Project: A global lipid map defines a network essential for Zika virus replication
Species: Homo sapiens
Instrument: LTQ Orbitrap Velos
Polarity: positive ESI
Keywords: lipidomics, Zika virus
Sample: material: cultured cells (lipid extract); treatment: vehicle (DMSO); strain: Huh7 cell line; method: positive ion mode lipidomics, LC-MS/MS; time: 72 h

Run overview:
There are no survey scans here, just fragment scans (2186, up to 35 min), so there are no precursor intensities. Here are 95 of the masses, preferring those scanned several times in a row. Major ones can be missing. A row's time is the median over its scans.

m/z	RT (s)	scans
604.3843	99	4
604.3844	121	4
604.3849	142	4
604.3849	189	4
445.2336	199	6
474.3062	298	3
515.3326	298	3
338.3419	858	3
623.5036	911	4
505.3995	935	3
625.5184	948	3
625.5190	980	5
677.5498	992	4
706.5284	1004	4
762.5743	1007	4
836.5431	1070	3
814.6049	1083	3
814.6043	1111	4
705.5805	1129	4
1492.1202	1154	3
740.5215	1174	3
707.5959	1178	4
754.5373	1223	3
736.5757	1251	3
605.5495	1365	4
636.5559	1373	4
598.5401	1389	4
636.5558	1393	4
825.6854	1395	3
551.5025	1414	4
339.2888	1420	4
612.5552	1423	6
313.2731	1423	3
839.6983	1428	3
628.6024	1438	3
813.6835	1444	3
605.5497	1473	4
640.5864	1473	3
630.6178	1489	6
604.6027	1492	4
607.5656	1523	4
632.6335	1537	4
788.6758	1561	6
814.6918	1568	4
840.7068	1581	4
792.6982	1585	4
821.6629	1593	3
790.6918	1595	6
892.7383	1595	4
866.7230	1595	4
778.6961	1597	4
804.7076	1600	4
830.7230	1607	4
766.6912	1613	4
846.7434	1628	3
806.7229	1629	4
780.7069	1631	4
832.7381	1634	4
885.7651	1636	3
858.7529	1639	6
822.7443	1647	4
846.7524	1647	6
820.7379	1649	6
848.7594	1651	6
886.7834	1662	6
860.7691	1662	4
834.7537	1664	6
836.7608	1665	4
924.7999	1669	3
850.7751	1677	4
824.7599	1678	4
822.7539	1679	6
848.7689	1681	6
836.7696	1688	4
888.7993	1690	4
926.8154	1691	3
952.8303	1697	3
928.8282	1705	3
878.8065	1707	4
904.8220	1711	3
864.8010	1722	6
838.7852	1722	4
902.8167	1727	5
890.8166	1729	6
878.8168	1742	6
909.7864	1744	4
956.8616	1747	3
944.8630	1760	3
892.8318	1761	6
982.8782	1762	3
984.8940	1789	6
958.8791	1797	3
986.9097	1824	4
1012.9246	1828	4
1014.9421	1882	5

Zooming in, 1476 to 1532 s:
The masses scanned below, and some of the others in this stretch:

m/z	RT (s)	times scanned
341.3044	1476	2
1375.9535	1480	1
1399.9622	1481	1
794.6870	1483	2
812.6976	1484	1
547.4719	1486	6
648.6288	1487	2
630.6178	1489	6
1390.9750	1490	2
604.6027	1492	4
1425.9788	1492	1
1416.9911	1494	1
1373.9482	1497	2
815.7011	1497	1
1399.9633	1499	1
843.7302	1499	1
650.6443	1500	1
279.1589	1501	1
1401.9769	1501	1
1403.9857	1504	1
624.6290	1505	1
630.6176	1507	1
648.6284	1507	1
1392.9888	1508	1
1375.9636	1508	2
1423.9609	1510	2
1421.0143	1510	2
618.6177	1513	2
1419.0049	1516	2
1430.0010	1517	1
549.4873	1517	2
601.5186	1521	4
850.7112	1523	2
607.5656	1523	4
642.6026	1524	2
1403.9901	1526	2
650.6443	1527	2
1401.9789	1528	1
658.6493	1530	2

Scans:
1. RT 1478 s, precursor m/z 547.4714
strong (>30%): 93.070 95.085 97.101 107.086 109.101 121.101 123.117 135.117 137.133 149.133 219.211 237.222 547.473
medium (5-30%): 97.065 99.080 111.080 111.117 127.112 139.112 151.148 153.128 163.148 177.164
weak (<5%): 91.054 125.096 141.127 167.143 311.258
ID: Likely formula C35H64O5 ([M+H-H2O]+, ion C35H63O4+). Likely class: Glycerolipids.
Peak formulas, by exact mass: m/z 547.473 C35H63O4+ precursor | m/z 237.222 C16H29O+ | m/z 219.211 C16H27+ | m/z 177.164 C13H21+ | m/z 167.143 C11H19O+ | m/z 163.148 C12H19+ | m/z 153.128 C10H17O+ | m/z 151.148 C11H19+ | m/z 149.133 C11H17+ | m/z 139.112 C9H15O+ | m/z 137.133 C10H17+ | m/z 135.117 C10H15+ | m/z 127.112 C8H15O+ | m/z 123.117 C9H15+ | m/z 121.101 C9H13+ | m/z 111.117 C8H15+ | m/z 111.080 C7H11O+ | m/z 109.101 C8H13+ | m/z 107.086 C8H11+ | m/z 99.080 C6H11O+ | m/z 97.101 C7H13+ | m/z 97.065 C6H9O+ | m/z 95.085 C7H11+ | m/z 93.070 C7H9+

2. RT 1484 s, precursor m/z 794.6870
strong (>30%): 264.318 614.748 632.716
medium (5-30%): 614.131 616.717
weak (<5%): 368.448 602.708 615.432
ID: Ion formula probably C48H92NO7+. A better scan would help confirm this. Much of the strong signal is not assigned to this ion.

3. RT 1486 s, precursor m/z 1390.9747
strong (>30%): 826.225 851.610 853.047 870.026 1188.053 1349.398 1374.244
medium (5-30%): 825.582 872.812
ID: Ion formula probably C75H142NO17P2+. This ion alone may not settle the call.

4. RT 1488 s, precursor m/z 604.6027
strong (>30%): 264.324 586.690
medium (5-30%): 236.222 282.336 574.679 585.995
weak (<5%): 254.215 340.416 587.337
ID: Composition C40H78NO2+; not identified further. A better scan would help confirm this. Much of the strong signal is not assigned to this ion.

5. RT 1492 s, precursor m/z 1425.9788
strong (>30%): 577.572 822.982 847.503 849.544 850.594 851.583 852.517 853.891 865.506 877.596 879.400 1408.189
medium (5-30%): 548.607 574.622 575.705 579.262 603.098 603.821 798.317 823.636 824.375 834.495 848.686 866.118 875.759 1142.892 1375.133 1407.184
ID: Ion formula probably C77H144NaO17P2+. A better scan would help confirm this. Much of the strong signal is not assigned to this ion.

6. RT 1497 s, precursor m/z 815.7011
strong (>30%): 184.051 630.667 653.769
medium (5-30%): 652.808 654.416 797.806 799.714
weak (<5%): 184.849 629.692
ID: Ion formula probably C47H96N2O6P+. A better scan would help confirm this. Much of the strong signal is not assigned to this ion.

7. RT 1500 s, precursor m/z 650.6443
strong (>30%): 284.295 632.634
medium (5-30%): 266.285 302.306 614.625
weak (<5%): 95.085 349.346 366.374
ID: Tentatively the lipid Cer 42:1;O2 (C42H83NO3, [M+H]+).
Peak formulas, by exact mass: m/z 632.634 C42H82NO2+ | m/z 614.625 C42H80NO+ | m/z 302.306 C18H40NO2+ | m/z 284.295 C18H38NO+ | m/z 266.285 C18H36N+

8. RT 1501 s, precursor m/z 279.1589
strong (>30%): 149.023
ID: Likely formula C16H22O4 ([M+H]+, ion C16H23O4+). Likely class: Benzene and substituted derivatives.
Candidates for C16H22O4 [M+H]+, with the chance of each: Dibutyl phthalate, CCCCOC(=O)c1ccccc1C(=O)OCCCC, p=0.27 | Diisobutyl phthalate, CC(C)COC(=O)c1ccccc1C(=O)OCC(C)C, p=0.06 | Octyl hydrogen phthalate, CCCCCCCCOC(=O)c1ccccc1C(=O)O, p=0.05 | not listed, p=0.62
Peak formulas, by exact mass: m/z 149.023 C8H5O3+

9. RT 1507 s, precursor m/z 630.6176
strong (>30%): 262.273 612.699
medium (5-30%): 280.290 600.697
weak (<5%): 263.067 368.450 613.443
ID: Composition C42H80NO2+; not identified further. A better scan would help confirm this. Much of the strong signal is not assigned to this ion.

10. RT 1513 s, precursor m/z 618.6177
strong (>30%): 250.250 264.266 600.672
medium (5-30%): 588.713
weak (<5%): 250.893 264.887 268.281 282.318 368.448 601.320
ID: Ion formula probably C41H80NO2+. Much of the strong signal is not assigned to this ion.

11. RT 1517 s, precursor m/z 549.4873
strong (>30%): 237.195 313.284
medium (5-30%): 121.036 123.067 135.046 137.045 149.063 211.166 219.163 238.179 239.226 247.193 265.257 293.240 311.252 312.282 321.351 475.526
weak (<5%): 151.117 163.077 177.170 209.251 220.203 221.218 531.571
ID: Composition C35H65O4+; not identified further. A better scan would help confirm this. Much of the strong signal is not assigned to this ion.

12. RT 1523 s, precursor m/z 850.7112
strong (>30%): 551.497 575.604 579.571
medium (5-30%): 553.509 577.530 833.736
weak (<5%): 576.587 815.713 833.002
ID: Ion formula probably C51H96NO8+. A better scan would help confirm this.

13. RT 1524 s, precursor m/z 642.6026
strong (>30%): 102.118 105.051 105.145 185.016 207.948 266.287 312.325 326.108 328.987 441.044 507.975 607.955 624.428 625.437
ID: Composition C39H80NO5+; not identified further.

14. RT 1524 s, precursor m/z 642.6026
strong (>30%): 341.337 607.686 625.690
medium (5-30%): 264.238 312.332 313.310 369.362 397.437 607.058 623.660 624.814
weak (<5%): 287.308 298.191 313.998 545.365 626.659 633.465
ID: Ion formula probably C39H80NO5+. Much of the strong signal is not assigned to this ion.

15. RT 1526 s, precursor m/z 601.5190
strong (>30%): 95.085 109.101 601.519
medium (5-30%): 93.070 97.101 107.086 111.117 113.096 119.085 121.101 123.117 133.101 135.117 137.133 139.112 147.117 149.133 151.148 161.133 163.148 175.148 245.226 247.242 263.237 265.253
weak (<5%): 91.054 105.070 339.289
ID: Likely formula C39H70O5 ([M+H-H2O]+, ion C39H69O4+).
Peak formulas, by exact mass: m/z 601.519 C39H69O4+ precursor | m/z 339.289 C21H39O3+ | m/z 265.253 C18H33O+ | m/z 263.237 C18H31O+ | m/z 247.242 C18H31+ | m/z 245.226 C18H29+ | m/z 175.148 C13H19+ | m/z 163.148 C12H19+ | m/z 161.133 C12H17+ | m/z 151.148 C11H19+ | m/z 149.133 C11H17+ | m/z 147.117 C11H15+ | m/z 139.112 C9H15O+ | m/z 137.133 C10H17+ | m/z 135.117 C10H15+ | m/z 133.101 C10H13+ | m/z 123.117 C9H15+ | m/z 121.101 C9H13+ | m/z 119.085 C9H11+ | m/z 113.096 C7H13O+ | m/z 111.117 C8H15+ | m/z 109.101 C8H13+ | m/z 107.086 C8H11+ | m/z 105.070 C8H9+ | m/z 97.101 C7H13+ | m/z 95.085 C7H11+ | m/z 93.070 C7H9+ | m/z 91.054 C7H7+

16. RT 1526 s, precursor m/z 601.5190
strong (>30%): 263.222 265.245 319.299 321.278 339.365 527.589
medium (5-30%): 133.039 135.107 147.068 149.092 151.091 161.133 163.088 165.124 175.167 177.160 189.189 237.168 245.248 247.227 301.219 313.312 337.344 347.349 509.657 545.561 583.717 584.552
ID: Ion formula probably C39H69O4+.

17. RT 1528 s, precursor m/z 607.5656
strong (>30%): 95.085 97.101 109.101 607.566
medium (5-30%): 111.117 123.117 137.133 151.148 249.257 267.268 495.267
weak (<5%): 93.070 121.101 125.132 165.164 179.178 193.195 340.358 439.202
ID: Composition C39H75O4+; not identified further. Likely class: Glycerolipids.
Peak formulas, by exact mass: m/z 607.566 C39H75O4+ precursor | m/z 267.268 C18H35O+ | m/z 249.257 C18H33+ | m/z 165.164 C12H21+ | m/z 151.148 C11H19+ | m/z 137.133 C10H17+ | m/z 125.132 C9H17+ | m/z 123.117 C9H15+ | m/z 111.117 C8H15+ | m/z 109.101 C8H13+ | m/z 97.101 C7H13+ | m/z 95.085 C7H11+

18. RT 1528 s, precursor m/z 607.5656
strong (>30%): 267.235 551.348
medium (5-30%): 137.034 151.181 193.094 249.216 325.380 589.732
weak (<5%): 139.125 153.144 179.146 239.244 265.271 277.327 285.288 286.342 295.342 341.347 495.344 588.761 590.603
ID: Composition C39H75O4+; not identified further. A better scan would help confirm this.

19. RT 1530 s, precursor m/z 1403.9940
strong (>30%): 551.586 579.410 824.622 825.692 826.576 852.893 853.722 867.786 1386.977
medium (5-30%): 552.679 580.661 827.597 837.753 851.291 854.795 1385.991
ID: Ion formula probably C77H145O17P2+. This ion alone may not settle the call. Much of the strong signal is not assigned to this ion.

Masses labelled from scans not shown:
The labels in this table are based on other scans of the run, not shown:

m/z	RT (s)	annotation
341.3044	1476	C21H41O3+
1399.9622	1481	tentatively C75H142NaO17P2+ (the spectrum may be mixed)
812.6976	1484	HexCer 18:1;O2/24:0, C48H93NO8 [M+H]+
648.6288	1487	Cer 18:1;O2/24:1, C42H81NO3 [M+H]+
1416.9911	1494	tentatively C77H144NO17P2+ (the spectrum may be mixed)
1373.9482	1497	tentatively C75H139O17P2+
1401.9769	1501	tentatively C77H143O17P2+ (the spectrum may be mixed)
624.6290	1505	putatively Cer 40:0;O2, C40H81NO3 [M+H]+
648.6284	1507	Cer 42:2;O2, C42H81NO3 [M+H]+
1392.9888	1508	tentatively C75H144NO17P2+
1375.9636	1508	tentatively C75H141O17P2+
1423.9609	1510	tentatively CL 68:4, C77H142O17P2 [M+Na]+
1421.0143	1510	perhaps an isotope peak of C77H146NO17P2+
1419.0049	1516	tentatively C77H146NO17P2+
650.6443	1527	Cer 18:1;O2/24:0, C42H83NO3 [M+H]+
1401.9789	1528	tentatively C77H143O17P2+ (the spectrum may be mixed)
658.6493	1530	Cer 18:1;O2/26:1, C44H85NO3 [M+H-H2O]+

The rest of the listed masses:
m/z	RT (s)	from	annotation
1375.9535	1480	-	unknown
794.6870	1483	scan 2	tentatively C48H92NO7+ (the spectrum may be mixed)
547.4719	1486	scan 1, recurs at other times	probably C35H64O5 [M+H-H2O]+ (perhaps background, or a peak's tail)
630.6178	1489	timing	probably [M+H-H2O]+ of the molecule that gives 648.6288 (Cer 18:1;O2/24:1)
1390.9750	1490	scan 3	tentatively C75H142NO17P2+
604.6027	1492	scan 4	probably C40H78NO2+ (the spectrum may be mixed)
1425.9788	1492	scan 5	tentatively C77H144NaO17P2+ (the spectrum may be mixed)
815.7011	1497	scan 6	tentatively C47H96N2O6P+ (the spectrum may be mixed)
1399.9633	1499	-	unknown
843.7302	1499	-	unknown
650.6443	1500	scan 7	tentatively Cer 42:1;O2, C42H83NO3 [M+H]+
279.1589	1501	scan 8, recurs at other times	probably C16H22O4 [M+H]+ (perhaps background, or a peak's tail)
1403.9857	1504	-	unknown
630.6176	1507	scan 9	probably C42H80NO2+ (the spectrum may be mixed)
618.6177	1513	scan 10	tentatively C41H80NO2+ (the spectrum may be mixed)
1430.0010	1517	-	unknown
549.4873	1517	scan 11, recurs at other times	probably C35H65O4+ (the spectrum may be mixed) (perhaps background, or a peak's tail)
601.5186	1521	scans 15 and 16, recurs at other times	probably C39H70O5 [M+H-H2O]+ (perhaps background, or a peak's tail)
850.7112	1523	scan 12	tentatively C51H96NO8+
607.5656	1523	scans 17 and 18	C39H75O4+
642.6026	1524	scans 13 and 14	probably C39H80NO5+
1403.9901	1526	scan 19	tentatively C77H145O17P2+ (the spectrum may be mixed)

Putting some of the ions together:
- At 1487 s, 2 masses probably come from one molecule, Cer 18:1;O2/24:1 (C42H81NO3): 648.6288 [M+H]+ and 630.6178 [M+H-H2O]+.